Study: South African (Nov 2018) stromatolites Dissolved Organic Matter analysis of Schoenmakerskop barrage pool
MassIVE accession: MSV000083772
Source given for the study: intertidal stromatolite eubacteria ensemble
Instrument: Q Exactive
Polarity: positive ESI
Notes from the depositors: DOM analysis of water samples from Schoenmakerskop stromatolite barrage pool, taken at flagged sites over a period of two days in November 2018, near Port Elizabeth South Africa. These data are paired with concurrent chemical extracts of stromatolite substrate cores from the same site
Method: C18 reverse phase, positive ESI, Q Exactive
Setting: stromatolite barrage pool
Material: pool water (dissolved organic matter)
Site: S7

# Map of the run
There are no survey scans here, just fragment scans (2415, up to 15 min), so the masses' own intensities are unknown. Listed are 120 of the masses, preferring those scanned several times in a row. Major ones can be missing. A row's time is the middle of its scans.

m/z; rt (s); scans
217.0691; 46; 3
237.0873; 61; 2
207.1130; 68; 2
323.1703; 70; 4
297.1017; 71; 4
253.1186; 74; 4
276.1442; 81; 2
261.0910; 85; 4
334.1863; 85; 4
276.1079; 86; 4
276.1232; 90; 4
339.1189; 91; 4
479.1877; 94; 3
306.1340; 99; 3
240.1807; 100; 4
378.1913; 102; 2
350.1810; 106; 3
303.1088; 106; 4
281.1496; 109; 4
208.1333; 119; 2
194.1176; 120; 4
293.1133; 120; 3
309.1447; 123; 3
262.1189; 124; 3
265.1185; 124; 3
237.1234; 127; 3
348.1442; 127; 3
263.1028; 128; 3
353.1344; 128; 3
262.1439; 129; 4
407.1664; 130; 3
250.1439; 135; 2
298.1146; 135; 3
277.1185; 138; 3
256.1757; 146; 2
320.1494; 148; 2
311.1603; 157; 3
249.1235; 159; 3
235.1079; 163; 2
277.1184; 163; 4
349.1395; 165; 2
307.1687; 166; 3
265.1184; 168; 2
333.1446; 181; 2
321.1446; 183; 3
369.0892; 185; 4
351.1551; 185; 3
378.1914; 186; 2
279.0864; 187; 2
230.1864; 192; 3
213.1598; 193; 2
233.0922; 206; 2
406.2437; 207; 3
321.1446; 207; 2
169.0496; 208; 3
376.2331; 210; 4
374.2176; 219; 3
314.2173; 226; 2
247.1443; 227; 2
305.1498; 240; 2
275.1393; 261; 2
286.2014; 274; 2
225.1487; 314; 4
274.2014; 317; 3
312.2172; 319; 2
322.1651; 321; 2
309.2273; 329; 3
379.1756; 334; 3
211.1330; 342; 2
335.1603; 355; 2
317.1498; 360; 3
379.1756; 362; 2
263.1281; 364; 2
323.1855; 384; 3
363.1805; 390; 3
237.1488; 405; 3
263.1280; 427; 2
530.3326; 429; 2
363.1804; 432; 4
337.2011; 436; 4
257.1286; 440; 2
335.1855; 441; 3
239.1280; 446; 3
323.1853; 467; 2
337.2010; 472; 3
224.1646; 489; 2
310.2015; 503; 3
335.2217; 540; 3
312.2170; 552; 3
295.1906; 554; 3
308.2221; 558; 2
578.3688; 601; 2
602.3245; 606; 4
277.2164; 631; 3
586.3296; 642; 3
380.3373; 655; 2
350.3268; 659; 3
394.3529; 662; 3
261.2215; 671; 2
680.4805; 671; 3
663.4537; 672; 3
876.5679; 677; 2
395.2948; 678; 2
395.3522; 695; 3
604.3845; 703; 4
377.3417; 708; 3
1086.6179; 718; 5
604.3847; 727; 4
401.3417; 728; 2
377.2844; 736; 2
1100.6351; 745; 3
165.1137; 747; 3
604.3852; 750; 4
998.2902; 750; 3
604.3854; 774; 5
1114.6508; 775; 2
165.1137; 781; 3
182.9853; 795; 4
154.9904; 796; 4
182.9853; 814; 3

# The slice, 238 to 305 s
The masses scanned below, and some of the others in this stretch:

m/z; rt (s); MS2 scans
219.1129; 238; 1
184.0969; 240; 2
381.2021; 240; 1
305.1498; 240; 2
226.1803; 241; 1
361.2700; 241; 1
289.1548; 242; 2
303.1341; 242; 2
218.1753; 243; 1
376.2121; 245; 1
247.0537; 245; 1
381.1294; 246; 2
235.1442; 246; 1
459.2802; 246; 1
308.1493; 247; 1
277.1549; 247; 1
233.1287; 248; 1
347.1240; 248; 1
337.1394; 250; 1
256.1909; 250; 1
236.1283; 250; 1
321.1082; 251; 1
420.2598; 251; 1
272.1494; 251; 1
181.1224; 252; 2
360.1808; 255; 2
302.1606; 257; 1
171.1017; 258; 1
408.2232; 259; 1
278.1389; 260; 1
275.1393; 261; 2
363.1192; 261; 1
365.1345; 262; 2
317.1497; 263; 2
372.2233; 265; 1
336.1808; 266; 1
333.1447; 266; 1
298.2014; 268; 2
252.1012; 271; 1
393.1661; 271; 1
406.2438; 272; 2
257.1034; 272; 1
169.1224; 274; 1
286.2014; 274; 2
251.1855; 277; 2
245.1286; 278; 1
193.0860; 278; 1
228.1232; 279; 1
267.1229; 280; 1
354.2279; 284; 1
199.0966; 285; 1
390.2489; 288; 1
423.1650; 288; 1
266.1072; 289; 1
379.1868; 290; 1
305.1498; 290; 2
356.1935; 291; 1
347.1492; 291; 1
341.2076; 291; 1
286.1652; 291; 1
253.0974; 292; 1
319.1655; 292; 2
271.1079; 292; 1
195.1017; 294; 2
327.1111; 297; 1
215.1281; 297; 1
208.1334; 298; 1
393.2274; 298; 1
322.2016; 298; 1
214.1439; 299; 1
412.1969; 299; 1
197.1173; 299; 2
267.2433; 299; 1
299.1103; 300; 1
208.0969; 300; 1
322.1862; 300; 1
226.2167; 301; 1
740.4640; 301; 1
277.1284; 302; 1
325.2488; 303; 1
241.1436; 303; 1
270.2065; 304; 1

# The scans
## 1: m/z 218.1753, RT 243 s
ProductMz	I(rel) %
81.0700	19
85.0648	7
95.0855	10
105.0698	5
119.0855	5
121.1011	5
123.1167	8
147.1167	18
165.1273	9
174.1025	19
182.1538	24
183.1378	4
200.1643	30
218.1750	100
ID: Composition C11H24NO3+; not identified further. (p = 1.00).
Peak assignments: 81.0700: C6H9+; 85.0648: C5H9O+; 95.0855: C7H11+; 105.0698: C8H9+; 119.0855: C9H11+; 123.1167: C9H15+; 147.1167: C11H15+; 165.1273: C11H17O+ (2 H2O + NH3 lost); 182.1538: C11H20NO+ (2 H2O lost); 183.1378: C11H19O2+ (H2O + NH3 lost); 200.1643: C11H22NO2+ (H2O lost); 218.1750: precursor

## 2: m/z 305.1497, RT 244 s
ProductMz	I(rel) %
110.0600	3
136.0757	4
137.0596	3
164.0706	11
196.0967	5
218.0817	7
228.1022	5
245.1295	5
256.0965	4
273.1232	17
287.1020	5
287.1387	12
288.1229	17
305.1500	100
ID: Composition C16H21N2O4+; not identified further. (p = 0.98).
Peak assignments: 110.0600: C6H8NO+; 136.0757: C8H10NO+; 137.0596: C8H9O2+; 164.0706: C9H10NO2+; 196.0967: C10H14NO3+; 218.0817: C12H12NO3+ (C4H9NO lost); 228.1022: C14H14NO2+ (C2H7NO2 lost); 256.0965: C15H14NO3+; 273.1232: C15H17N2O3+ (CH4O lost); 287.1387: C16H19N2O3+ (H2O lost); 288.1229: C16H18NO4+ (NH3 lost); 305.1500: precursor

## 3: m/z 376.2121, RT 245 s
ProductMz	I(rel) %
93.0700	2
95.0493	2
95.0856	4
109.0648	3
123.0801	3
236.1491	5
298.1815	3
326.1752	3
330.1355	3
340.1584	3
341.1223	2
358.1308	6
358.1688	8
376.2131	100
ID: Tentative composition C21H30NO5+. (p = 0.57).
Peak assignments: 93.0700: C7H9+; 95.0493: C6H7O+; 95.0856: C7H11+; 109.0648: C7H9O+; 236.1491: C10H22NO5+; 326.1752: C20H24NO3+; 376.2131: precursor

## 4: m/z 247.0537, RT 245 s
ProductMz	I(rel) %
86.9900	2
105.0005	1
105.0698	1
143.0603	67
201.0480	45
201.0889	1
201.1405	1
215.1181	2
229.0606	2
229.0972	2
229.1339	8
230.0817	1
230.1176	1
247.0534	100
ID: [M+H]+ of C12H10N2O2S; best candidate, uncertain: Dihydrocamalexic acid, O=C(O)C1CSC(c2c[nH]c3ccccc23)=N1. (p = 0.57). Likely class: Carboxylic acids and derivatives.
Peak assignments: 143.0603: C9H7N2+; 201.0480: C11H9N2S+ (CH2O2 lost); 247.0534: precursor
Possible structures for C12H10N2O2S [M+H]+ (probability): Dihydrocamalexic acid, O=C(O)C1CSC(c2c[nH]c3ccccc23)=N1, p=0.57; O=C(O)C1CSC(c2cccc3[nH]ccc23)=N1, p=0.03; other, p=0.40

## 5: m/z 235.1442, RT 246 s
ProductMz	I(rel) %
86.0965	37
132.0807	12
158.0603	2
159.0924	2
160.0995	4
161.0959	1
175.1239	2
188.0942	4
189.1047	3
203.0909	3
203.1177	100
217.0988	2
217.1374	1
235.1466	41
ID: Composition C13H19N2O2+; not identified further. (p = 0.96).
Peak assignments: 86.0965: C5H12N+; 132.0807: C9H10N+; 203.1177: C12H15N2O+ (CH4O lost); 235.1466: precursor

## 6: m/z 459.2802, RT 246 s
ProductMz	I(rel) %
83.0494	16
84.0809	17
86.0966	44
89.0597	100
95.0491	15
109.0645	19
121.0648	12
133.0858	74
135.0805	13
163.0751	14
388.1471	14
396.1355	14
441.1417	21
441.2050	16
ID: By mass alone: 121.0648 C8H9O+, 109.0645 C7H9O+, 95.0491 C6H7O+, 89.0597 C4H9O2+, 86.0966 C5H12N+, 84.0809 C5H10N+, 83.0494 C5H7O+. Possible markers: 89.0597 (polyethylene glycol unit), 86.0966 (leucine or isoleucine immonium), 84.0809 (lysine or pipecolate immonium). Formula: undetermined. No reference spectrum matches.

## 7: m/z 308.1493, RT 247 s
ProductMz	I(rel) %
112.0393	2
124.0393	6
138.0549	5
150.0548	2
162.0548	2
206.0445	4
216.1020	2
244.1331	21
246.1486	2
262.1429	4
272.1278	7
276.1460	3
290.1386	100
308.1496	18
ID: Likely formula C16H21NO5 ([M+H]+, ion C16H22NO5+). (p = 0.92).
Peak assignments: 124.0393: C6H6NO2+; 138.0549: C7H8NO2+; 244.1331: C15H18NO2+ (CH2O2 + H2O lost); 272.1278: C16H18NO3+ (2 H2O lost); 290.1386: C16H20NO4+ (H2O lost); 308.1496: precursor

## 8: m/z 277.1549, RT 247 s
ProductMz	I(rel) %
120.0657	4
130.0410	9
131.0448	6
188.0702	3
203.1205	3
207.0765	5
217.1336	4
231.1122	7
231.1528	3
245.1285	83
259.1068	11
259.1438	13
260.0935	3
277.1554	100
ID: Composition C15H21N2O3+; not identified further. (p = 0.97).
Peak assignments: 120.0657: C4H10NO3+; 130.0410: C9H6O+•; 131.0448: C4H7N2O3+; 207.0765: C10H11N2O3+ (C5H10 lost); 217.1336: C13H17N2O+ (C2H4O2 lost); 231.1122: C13H15N2O2+ (C2H6O lost); 245.1285: C14H17N2O2+ (CH4O lost); 259.1438: C15H19N2O2+ (H2O lost); 277.1554: precursor

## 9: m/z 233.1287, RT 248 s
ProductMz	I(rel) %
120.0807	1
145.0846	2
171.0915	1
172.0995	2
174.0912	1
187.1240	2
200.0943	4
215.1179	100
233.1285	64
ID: Likely formula C13H16N2O2 ([M+H]+, ion C13H17N2O2+). (p = 0.76).
Peak assignments: 215.1179: C13H15N2O+ (H2O lost); 233.1285: precursor

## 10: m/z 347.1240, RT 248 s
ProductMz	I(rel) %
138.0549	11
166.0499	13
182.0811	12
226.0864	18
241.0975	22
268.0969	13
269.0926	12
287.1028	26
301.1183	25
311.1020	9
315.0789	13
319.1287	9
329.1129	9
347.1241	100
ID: Likely formula C17H18N2O6 ([M+H]+, ion C17H19N2O6+). (p = 0.81).
Peak assignments: 138.0549: C7H8NO2+; 166.0499: C8H8NO3+; 182.0811: C9H12NO3+; 226.0864: C14H12NO2+; 241.0975: C14H13N2O2+; 268.0969: C16H14NO3+ (CH5NO3 lost); 269.0926: C15H13N2O3+ (C2H6O3 lost); 287.1028: C15H15N2O4+ (C2H4O2 lost); 301.1183: C16H17N2O4+ (CH2O2 lost); 311.1020: C17H15N2O4+ (2 H2O lost); 319.1287: C16H19N2O5+ (CO lost); 329.1129: C17H17N2O5+ (H2O lost); 347.1241: precursor

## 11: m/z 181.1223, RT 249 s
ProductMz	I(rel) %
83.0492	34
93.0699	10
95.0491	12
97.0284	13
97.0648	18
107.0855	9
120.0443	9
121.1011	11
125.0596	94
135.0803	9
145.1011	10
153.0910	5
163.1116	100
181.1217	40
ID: Composition C11H17O2+; not identified further. (p = 1.00).
Peak assignments: 83.0492: C5H7O+ (C6H10O lost); 93.0699: C7H9+ (C4H8O2 lost); 95.0491: C6H7O+ (C5H10O lost); 97.0284: C5H5O2+ (C6H12 lost); 97.0648: C6H9O+ (C5H8O lost); 107.0855: C8H11+ (C3H6O2 lost); 125.0596: C7H9O2+ (C4H8 lost); 153.0910: C9H13O2+ (C2H4 lost); 163.1116: C11H15O+ (H2O lost); 181.1217: precursor

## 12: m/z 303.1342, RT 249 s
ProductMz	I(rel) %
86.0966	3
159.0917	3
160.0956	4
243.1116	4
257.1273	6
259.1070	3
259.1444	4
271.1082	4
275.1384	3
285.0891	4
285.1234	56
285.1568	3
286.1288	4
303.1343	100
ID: Tentative composition C16H19N2O4+. (p = 0.79).
Peak assignments: 86.0966: C5H12N+; 159.0917: C10H11N2+; 259.1070: C14H15N2O3+ (C2H4O lost); 259.1444: C15H19N2O2+ (CO2 lost); 271.1082: C15H15N2O3+ (CH4O lost); 275.1384: C15H19N2O3+ (CO lost); 285.1234: C16H17N2O3+ (H2O lost); 303.1343: precursor

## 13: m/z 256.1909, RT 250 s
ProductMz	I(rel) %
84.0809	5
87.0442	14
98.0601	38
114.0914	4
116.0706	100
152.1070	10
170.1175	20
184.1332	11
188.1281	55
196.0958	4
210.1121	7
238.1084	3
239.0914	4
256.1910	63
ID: Composition C14H26NO3+; not identified further. (p = 0.93).
Peak assignments: 84.0809: C5H10N+; 87.0442: C4H7O2+; 98.0601: C5H8NO+; 114.0914: C6H12NO+; 116.0706: C5H10NO2+; 152.1070: C9H14NO+; 170.1175: C9H16NO2+ (C5H10O lost); 184.1332: C10H18NO2+ (C4H8O lost); 188.1281: C9H18NO3+ (C5H8 lost); 256.1910: precursor

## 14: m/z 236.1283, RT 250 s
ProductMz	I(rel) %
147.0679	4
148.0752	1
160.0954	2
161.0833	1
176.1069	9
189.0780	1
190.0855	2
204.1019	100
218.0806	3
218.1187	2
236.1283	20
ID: Likely formula C13H17NO3 ([M+H]+, ion C13H18NO3+). (p = 0.88).
Peak assignments: 176.1069: C11H14NO+ (C2H4O2 lost); 204.1019: C12H14NO2+ (CH4O lost); 236.1283: precursor

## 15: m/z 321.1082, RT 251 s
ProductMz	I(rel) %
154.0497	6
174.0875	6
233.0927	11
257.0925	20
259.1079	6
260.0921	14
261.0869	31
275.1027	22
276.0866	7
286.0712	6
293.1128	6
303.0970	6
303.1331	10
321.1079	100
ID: Composition C15H17N2O6+; not identified further. (p = 0.98).
Peak assignments: 154.0497: C7H8NO3+; 233.0927: C12H13N2O3+ (C3H4O3 lost); 257.0925: C14H13N2O3+ (CH2O2 + H2O lost); 259.1079: C14H15N2O3+ (CH2O3 lost); 260.0921: C14H14NO4+ (CH3NO2 lost); 261.0869: C13H13N2O4+ (C2H4O2 lost); 275.1027: C14H15N2O4+ (CH2O2 lost); 276.0866: C14H14NO5+ (CH3NO lost); 286.0712: C15H12NO5+ (H2O + NH3 lost); 293.1128: C14H17N2O5+ (CO lost); 303.0970: C15H15N2O5+ (H2O lost); 321.1079: precursor

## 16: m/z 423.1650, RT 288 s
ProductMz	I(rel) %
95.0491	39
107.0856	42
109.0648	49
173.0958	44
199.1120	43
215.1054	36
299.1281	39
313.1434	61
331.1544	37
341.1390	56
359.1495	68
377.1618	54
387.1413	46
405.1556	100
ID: Likely formula C21H26O9 ([M+H]+, ion C21H27O9+). (p = 0.91).
Peak assignments: 95.0491: C6H7O+; 107.0856: C8H11+; 109.0648: C7H9O+; 173.0958: C12H13O+; 199.1120: C14H15O+; 299.1281: C18H19O4+; 313.1434: C19H21O4+; 331.1544: C19H23O5+ (C2H4O4 lost); 341.1390: C20H21O5+; 359.1495: C20H23O6+ (CH2O2 + H2O lost); 405.1556: C21H25O8+ (H2O lost)

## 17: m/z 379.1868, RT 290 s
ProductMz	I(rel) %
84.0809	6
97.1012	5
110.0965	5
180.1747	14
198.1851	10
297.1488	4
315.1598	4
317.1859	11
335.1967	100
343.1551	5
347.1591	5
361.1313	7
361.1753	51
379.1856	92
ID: Tentative composition C19H27N2O6+. (p = 0.53).
Peak assignments: 84.0809: C5H10N+; 97.1012: C7H13+; 110.0965: C7H12N+; 180.1747: C12H22N+; 317.1859: C18H25N2O3+ (CH2O3 lost); 335.1967: C18H27N2O4+ (CO2 lost); 347.1591: C18H23N2O5+ (CH4O lost); 361.1753: C19H25N2O5+ (H2O lost); 379.1856: precursor

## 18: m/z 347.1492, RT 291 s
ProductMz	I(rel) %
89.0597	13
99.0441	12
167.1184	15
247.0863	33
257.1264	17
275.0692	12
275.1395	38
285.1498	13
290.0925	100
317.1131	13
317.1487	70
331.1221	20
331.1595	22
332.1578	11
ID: Likely formula C19H22O6 ([M+H]+, ion C19H23O6+). Much of the strong signal is not assigned to this ion.

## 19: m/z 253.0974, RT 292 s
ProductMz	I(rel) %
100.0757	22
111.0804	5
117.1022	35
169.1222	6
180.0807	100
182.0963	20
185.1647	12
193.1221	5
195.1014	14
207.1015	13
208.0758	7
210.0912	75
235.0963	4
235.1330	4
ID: Composition C15H13N2O2+; not identified further. (p = 0.99).
Peak assignments: 180.0807: C13H10N+ (C2H3NO2 lost); 182.0963: C13H12N+ (C2HNO2 lost); 208.0758: C14H10NO+ (CH3NO lost); 210.0912: C14H12NO+ (HNCO lost)
Possible structures for C15H12N2O2 [M+H]+ (probability): Oxcarbazepine, NC(=O)N1c2ccccc2CC(=O)c2ccccc21, p=0.19; Carbamazepine-10,11-epoxide, NC(=O)N1c2ccccc2C2OC2c2ccccc21, p=0.14; NC(=O)N1C2=CC3OC3C=C2C=Cc2ccccc21, p=0.03; other, p=0.64

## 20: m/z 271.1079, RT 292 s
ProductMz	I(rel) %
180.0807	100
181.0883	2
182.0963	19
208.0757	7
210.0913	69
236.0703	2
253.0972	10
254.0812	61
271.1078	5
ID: [M+H]+ of 10,11-Dihydro-10,11-dihydroxycarbamazepine (C15H14N2O3); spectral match. NC(=O)N1c2ccccc2C(O)C(O)c2ccccc21. Class: Organoheterocyclic compounds > Benzazepines.
Peak assignments: 180.0807: C13H10N+ (C2H5NO3 lost); 182.0963: C13H12N+ (C2H3NO3 lost); 208.0757: C14H10NO+ (CH5NO2 lost); 210.0913: C14H12NO+ (CH3NO2 lost); 236.0703: C15H10NO2+ (H2O + NH3 lost); 253.0972: C15H13N2O2+ (H2O lost); 254.0812: C15H12NO3+ (NH3 lost); 271.1078: precursor

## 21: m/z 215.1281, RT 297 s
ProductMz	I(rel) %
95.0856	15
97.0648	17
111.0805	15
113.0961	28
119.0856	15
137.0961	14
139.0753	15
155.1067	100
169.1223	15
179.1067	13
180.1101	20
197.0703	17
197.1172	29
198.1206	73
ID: Likely formula C11H18O4 ([M+H]+, ion C11H19O4+). (p = 0.98).
Peak assignments: 95.0856: C7H11+; 97.0648: C6H9O+; 111.0805: C7H11O+; 113.0961: C7H13O+; 119.0856: C9H11+; 137.0961: C9H13O+ (C2H6O3 lost); 139.0753: C8H11O2+ (C3H8O2 lost); 155.1067: C9H15O2+ (C2H4O2 lost); 169.1223: C10H17O2+ (CH2O2 lost); 179.1067: C11H15O2+ (2 H2O lost); 197.1172: C11H17O3+ (H2O lost)

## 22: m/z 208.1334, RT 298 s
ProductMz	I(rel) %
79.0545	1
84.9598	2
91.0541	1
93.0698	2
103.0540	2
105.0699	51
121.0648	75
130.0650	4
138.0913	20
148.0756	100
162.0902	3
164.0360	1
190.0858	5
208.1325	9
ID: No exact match. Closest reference: 3-hydroxybutyroyl tyramine, CC(O)CC(=O)NCCc1ccc(O)cc1 ([M+H]+ 224.1281), shifted by -15.9949 (-O). 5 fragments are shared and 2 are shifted. Formula C12H17NO2, [M+H]+. The formula is firmer than the structure.
Peak assignments: 79.0545: C6H7+; 91.0541: C7H7+; 93.0698: C7H9+; 103.0540: C8H7+; 105.0699: C8H9+; 121.0648: C8H9O+ (C4H9NO lost); 130.0650: C9H8N+; 138.0913: C8H12NO+ (C4H6O lost); 148.0756: C9H10NO+ (C3H8O lost); 208.1325: precursor

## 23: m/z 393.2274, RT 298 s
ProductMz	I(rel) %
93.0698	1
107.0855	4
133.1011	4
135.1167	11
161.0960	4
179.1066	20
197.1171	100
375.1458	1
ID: Composition C22H33O6+; not identified further. (p = 1.00).
Peak assignments: 135.1167: C10H15+; 161.0960: C11H13O+; 179.1066: C11H15O2+; 197.1171: C11H17O3+

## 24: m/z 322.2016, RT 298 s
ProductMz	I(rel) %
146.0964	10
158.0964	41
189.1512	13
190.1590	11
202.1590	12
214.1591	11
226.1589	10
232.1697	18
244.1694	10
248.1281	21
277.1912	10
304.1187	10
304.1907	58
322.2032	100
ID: Composition C18H28NO4+; not identified further. (p = 0.98).
Peak assignments: 146.0964: C10H12N+; 158.0964: C11H12N+; 189.1512: C13H19N+•; 190.1590: C13H20N+; 202.1590: C14H20N+; 214.1591: C15H20N+; 226.1589: C16H20N+; 232.1697: C15H22NO+ (C3H6O3 lost); 244.1694: C16H22NO+ (C2H6O3 lost); 248.1281: C14H18NO3+ (C4H10O lost); 304.1907: C18H26NO3+ (H2O lost); 322.2032: precursor

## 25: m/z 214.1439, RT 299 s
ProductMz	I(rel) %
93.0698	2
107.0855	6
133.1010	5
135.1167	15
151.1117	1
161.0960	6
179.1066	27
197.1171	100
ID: [M+NH4]+ of C11H16O3, probably Loliolide, CC1(C)CC(O)CC2(C)OC(=O)C=C12. (p = 0.77).
Peak assignments: 107.0855: C8H11+; 135.1167: C10H15+ (CH5NO3 lost); 161.0960: C11H13O+ (2 H2O + NH3 lost); 179.1066: C11H15O2+ (H2O + NH3 lost); 197.1171: C11H17O3+ (NH3 lost)
Possible structures for C11H16O3 [M+NH4]+ (probability): Loliolide, CC1(C)CC(O)CC2(C)OC(=O)C=C12, p=0.77; 8-hydroxy-5,5-dimethyl-4-oxatricyclo[5.2.1.02,6]decan-3-one, CC1(C)OC(=O)C2C3CC(O)C(C3)C21, p=0.07; other, p=0.16

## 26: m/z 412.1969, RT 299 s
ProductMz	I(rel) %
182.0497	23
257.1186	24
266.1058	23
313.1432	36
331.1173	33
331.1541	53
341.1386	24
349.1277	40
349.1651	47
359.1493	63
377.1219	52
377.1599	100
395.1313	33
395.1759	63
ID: Likely formula C20H26O8 ([M+NH4]+, ion C20H30NO8+). (p = 0.95).
Peak assignments: 313.1432: C19H21O4+; 331.1173: C18H19O6+; 331.1541: C19H23O5+; 341.1386: C20H21O5+; 349.1277: C18H21O7+; 349.1651: C19H25O6+ (CH5NO2 lost); 359.1493: C20H23O6+ (2 H2O + NH3 lost); 377.1599: C20H25O7+ (H2O + NH3 lost)

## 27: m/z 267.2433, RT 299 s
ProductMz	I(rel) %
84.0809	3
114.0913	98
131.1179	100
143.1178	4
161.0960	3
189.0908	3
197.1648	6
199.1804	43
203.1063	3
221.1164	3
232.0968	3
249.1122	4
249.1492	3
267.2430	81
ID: Likely formula C16H30N2O ([M+H]+, ion C16H31N2O+). (p = 0.99).
Peak assignments: 114.0913: C6H12NO+; 131.1179: C6H15N2O+; 143.1178: C7H15N2O+; 197.1648: C11H21N2O+ (C5H10 lost); 199.1804: C11H23N2O+ (C5H8 lost); 267.2430: precursor

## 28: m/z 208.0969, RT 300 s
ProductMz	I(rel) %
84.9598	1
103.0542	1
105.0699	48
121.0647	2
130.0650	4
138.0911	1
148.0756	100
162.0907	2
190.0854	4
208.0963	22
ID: Likely formula C11H13NO3 ([M+H]+, ion C11H14NO3+). (p = 0.91).
Peak assignments: 105.0699: C8H9+; 148.0756: C9H10NO+ (C2H4O2 lost); 190.0854: C11H12NO2+ (H2O lost); 208.0963: precursor
Possible structures for C11H13NO3 [M+H]+ (probability): methyl 2-oxo-2-(2-phenylethylamino)acetate, COC(=O)C(=O)NCCc1ccccc1, p=0.22; 3-oxo-3-(2-phenylethylamino)propanoic acid, O=C(O)CC(=O)NCCc1ccccc1 (in silico), p=0.14; other, p=0.64

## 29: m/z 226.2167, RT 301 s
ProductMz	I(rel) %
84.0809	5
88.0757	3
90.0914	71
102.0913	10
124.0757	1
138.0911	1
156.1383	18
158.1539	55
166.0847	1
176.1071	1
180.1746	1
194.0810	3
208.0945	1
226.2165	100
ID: Composition C14H28NO+; not identified further. (p = 0.99).
Peak assignments: 84.0809: C5H10N+; 90.0914: C4H12NO+; 102.0913: C5H12NO+; 156.1383: C9H18NO+ (C5H10 lost); 158.1539: C9H20NO+ (C5H8 lost); 226.2165: precursor

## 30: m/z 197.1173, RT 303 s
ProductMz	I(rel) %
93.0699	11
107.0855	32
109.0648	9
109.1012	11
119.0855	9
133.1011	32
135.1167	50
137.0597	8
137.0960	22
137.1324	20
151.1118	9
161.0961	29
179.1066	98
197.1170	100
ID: [M+H]+, C11H16O3, CC1(C)CC(O)CC2(C)OC(=O)C=C12, Loliolide [level 2]. Compound class: Benzofurans.
Peak assignments: 93.0699: C7H9+; 107.0855: C8H11+ (C3H6O3 lost); 109.0648: C7H9O+ (C4H8O2 lost); 109.1012: C8H13+ (C3H4O3 lost); 119.0855: C9H11+ (C2H6O3 lost); 135.1167: C10H15+ (CH2O3 lost); 137.0597: C8H9O2+ (C3H8O lost); 137.0960: C9H13O+ (C2H4O2 lost); 151.1118: C10H15O+ (CH2O2 lost); 161.0961: C11H13O+ (2 H2O lost); 179.1066: C11H15O2+ (H2O lost); 197.1170: precursor

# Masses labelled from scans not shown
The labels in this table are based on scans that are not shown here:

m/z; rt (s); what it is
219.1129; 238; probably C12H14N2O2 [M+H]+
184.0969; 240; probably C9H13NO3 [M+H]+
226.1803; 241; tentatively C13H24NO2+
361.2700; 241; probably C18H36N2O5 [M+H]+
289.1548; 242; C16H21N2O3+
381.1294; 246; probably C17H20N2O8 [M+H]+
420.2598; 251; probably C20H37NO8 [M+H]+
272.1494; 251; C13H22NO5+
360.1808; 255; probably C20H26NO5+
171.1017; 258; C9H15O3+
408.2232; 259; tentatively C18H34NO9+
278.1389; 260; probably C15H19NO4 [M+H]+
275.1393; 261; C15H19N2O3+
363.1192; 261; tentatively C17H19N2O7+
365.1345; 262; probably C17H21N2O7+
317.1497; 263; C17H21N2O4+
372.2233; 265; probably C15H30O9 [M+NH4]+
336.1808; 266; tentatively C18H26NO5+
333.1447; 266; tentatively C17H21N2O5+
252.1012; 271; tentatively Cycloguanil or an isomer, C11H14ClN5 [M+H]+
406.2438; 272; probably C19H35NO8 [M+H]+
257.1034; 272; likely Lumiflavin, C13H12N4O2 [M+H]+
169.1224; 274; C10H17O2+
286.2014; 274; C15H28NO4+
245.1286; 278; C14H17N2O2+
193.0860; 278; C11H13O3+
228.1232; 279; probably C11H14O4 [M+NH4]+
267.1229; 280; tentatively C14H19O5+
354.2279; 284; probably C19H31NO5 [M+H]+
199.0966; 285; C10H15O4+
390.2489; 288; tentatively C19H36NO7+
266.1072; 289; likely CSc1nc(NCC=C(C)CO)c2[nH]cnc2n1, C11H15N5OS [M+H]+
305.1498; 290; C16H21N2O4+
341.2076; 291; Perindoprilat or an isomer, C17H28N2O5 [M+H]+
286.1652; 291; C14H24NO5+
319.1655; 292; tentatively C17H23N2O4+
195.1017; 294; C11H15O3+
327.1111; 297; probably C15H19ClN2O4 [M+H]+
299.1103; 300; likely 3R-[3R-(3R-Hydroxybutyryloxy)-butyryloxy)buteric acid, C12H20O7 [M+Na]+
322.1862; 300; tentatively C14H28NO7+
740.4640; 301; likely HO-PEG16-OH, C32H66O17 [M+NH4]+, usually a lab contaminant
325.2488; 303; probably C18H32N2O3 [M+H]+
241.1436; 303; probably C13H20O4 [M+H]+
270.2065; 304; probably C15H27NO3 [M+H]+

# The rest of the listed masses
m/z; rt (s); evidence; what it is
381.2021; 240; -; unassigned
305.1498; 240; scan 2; C16H21N2O4+
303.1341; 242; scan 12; tentatively C16H19N2O4+
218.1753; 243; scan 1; C11H24NO3+
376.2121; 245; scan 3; tentatively C21H30NO5+
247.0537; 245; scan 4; tentatively Dihydrocamalexic acid, C12H10N2O2S [M+H]+
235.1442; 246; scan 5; C13H19N2O2+
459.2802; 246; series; probably a PEG-type polymer or detergent, one of a series 44.026 Da apart in neutral mass
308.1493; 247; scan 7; probably C16H21NO5 [M+H]+
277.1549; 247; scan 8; C15H21N2O3+
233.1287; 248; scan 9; probably C13H16N2O2 [M+H]+
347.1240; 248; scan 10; probably C17H18N2O6 [M+H]+
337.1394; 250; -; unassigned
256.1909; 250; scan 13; C14H26NO3+
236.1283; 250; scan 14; probably C13H17NO3 [M+H]+
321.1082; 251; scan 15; C15H17N2O6+
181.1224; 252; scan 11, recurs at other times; C11H17O2+ (perhaps background, or a peak's tail)
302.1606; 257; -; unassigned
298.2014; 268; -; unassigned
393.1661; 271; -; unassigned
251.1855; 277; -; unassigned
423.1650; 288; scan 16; probably C21H26O9 [M+H]+
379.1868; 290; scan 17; tentatively C19H27N2O6+
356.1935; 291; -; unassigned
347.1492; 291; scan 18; probably C19H22O6 [M+H]+ (the spectrum may be mixed)
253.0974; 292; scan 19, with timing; probably [M+H-H2O]+ of the molecule that gives 271.1079 (putatively 10,11-Dihydro-10,11-dihydroxycarbamazepine)
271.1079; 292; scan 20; putatively 10,11-Dihydro-10,11-dihydroxycarbamazepine, C15H14N2O3 [M+H]+
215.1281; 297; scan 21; probably C11H18O4 [M+H]+
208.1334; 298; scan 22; probably C12H17NO2 [M+H]+
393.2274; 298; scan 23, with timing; probably [2M+H]+ of the molecule that gives 214.1439 (likely Loliolide)
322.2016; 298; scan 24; C18H28NO4+
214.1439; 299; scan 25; likely Loliolide, C11H16O3 [M+NH4]+
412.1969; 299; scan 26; probably C20H26O8 [M+NH4]+
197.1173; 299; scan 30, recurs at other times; putatively Loliolide, C11H16O3 [M+H]+ (perhaps background, or a peak's tail)
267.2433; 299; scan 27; probably C16H30N2O [M+H]+
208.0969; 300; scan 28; probably C11H13NO3 [M+H]+
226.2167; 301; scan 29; C14H28NO+
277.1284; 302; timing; probably [M+H]+ of the molecule that gives 299.1103 (C12H20O7)

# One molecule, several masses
- At 292 s, 2 masses probably come from one molecule, putatively 10,11-Dihydro-10,11-dihydroxycarbamazepine (C15H14N2O3): 271.1079 [M+H]+ and 253.0974 [M+H-H2O]+.
- At 299 s, 2 masses probably come from one molecule, likely Loliolide (C11H16O3): 214.1439 [M+NH4]+ and 393.2274 [2M+H]+.
- At 300 s, 2 masses probably come from one molecule, likely 3R-[3R-(3R-Hydroxybutyryloxy)-butyryloxy)buteric acid (C12H20O7): 299.1103 [M+Na]+ and 277.1284 [M+H]+.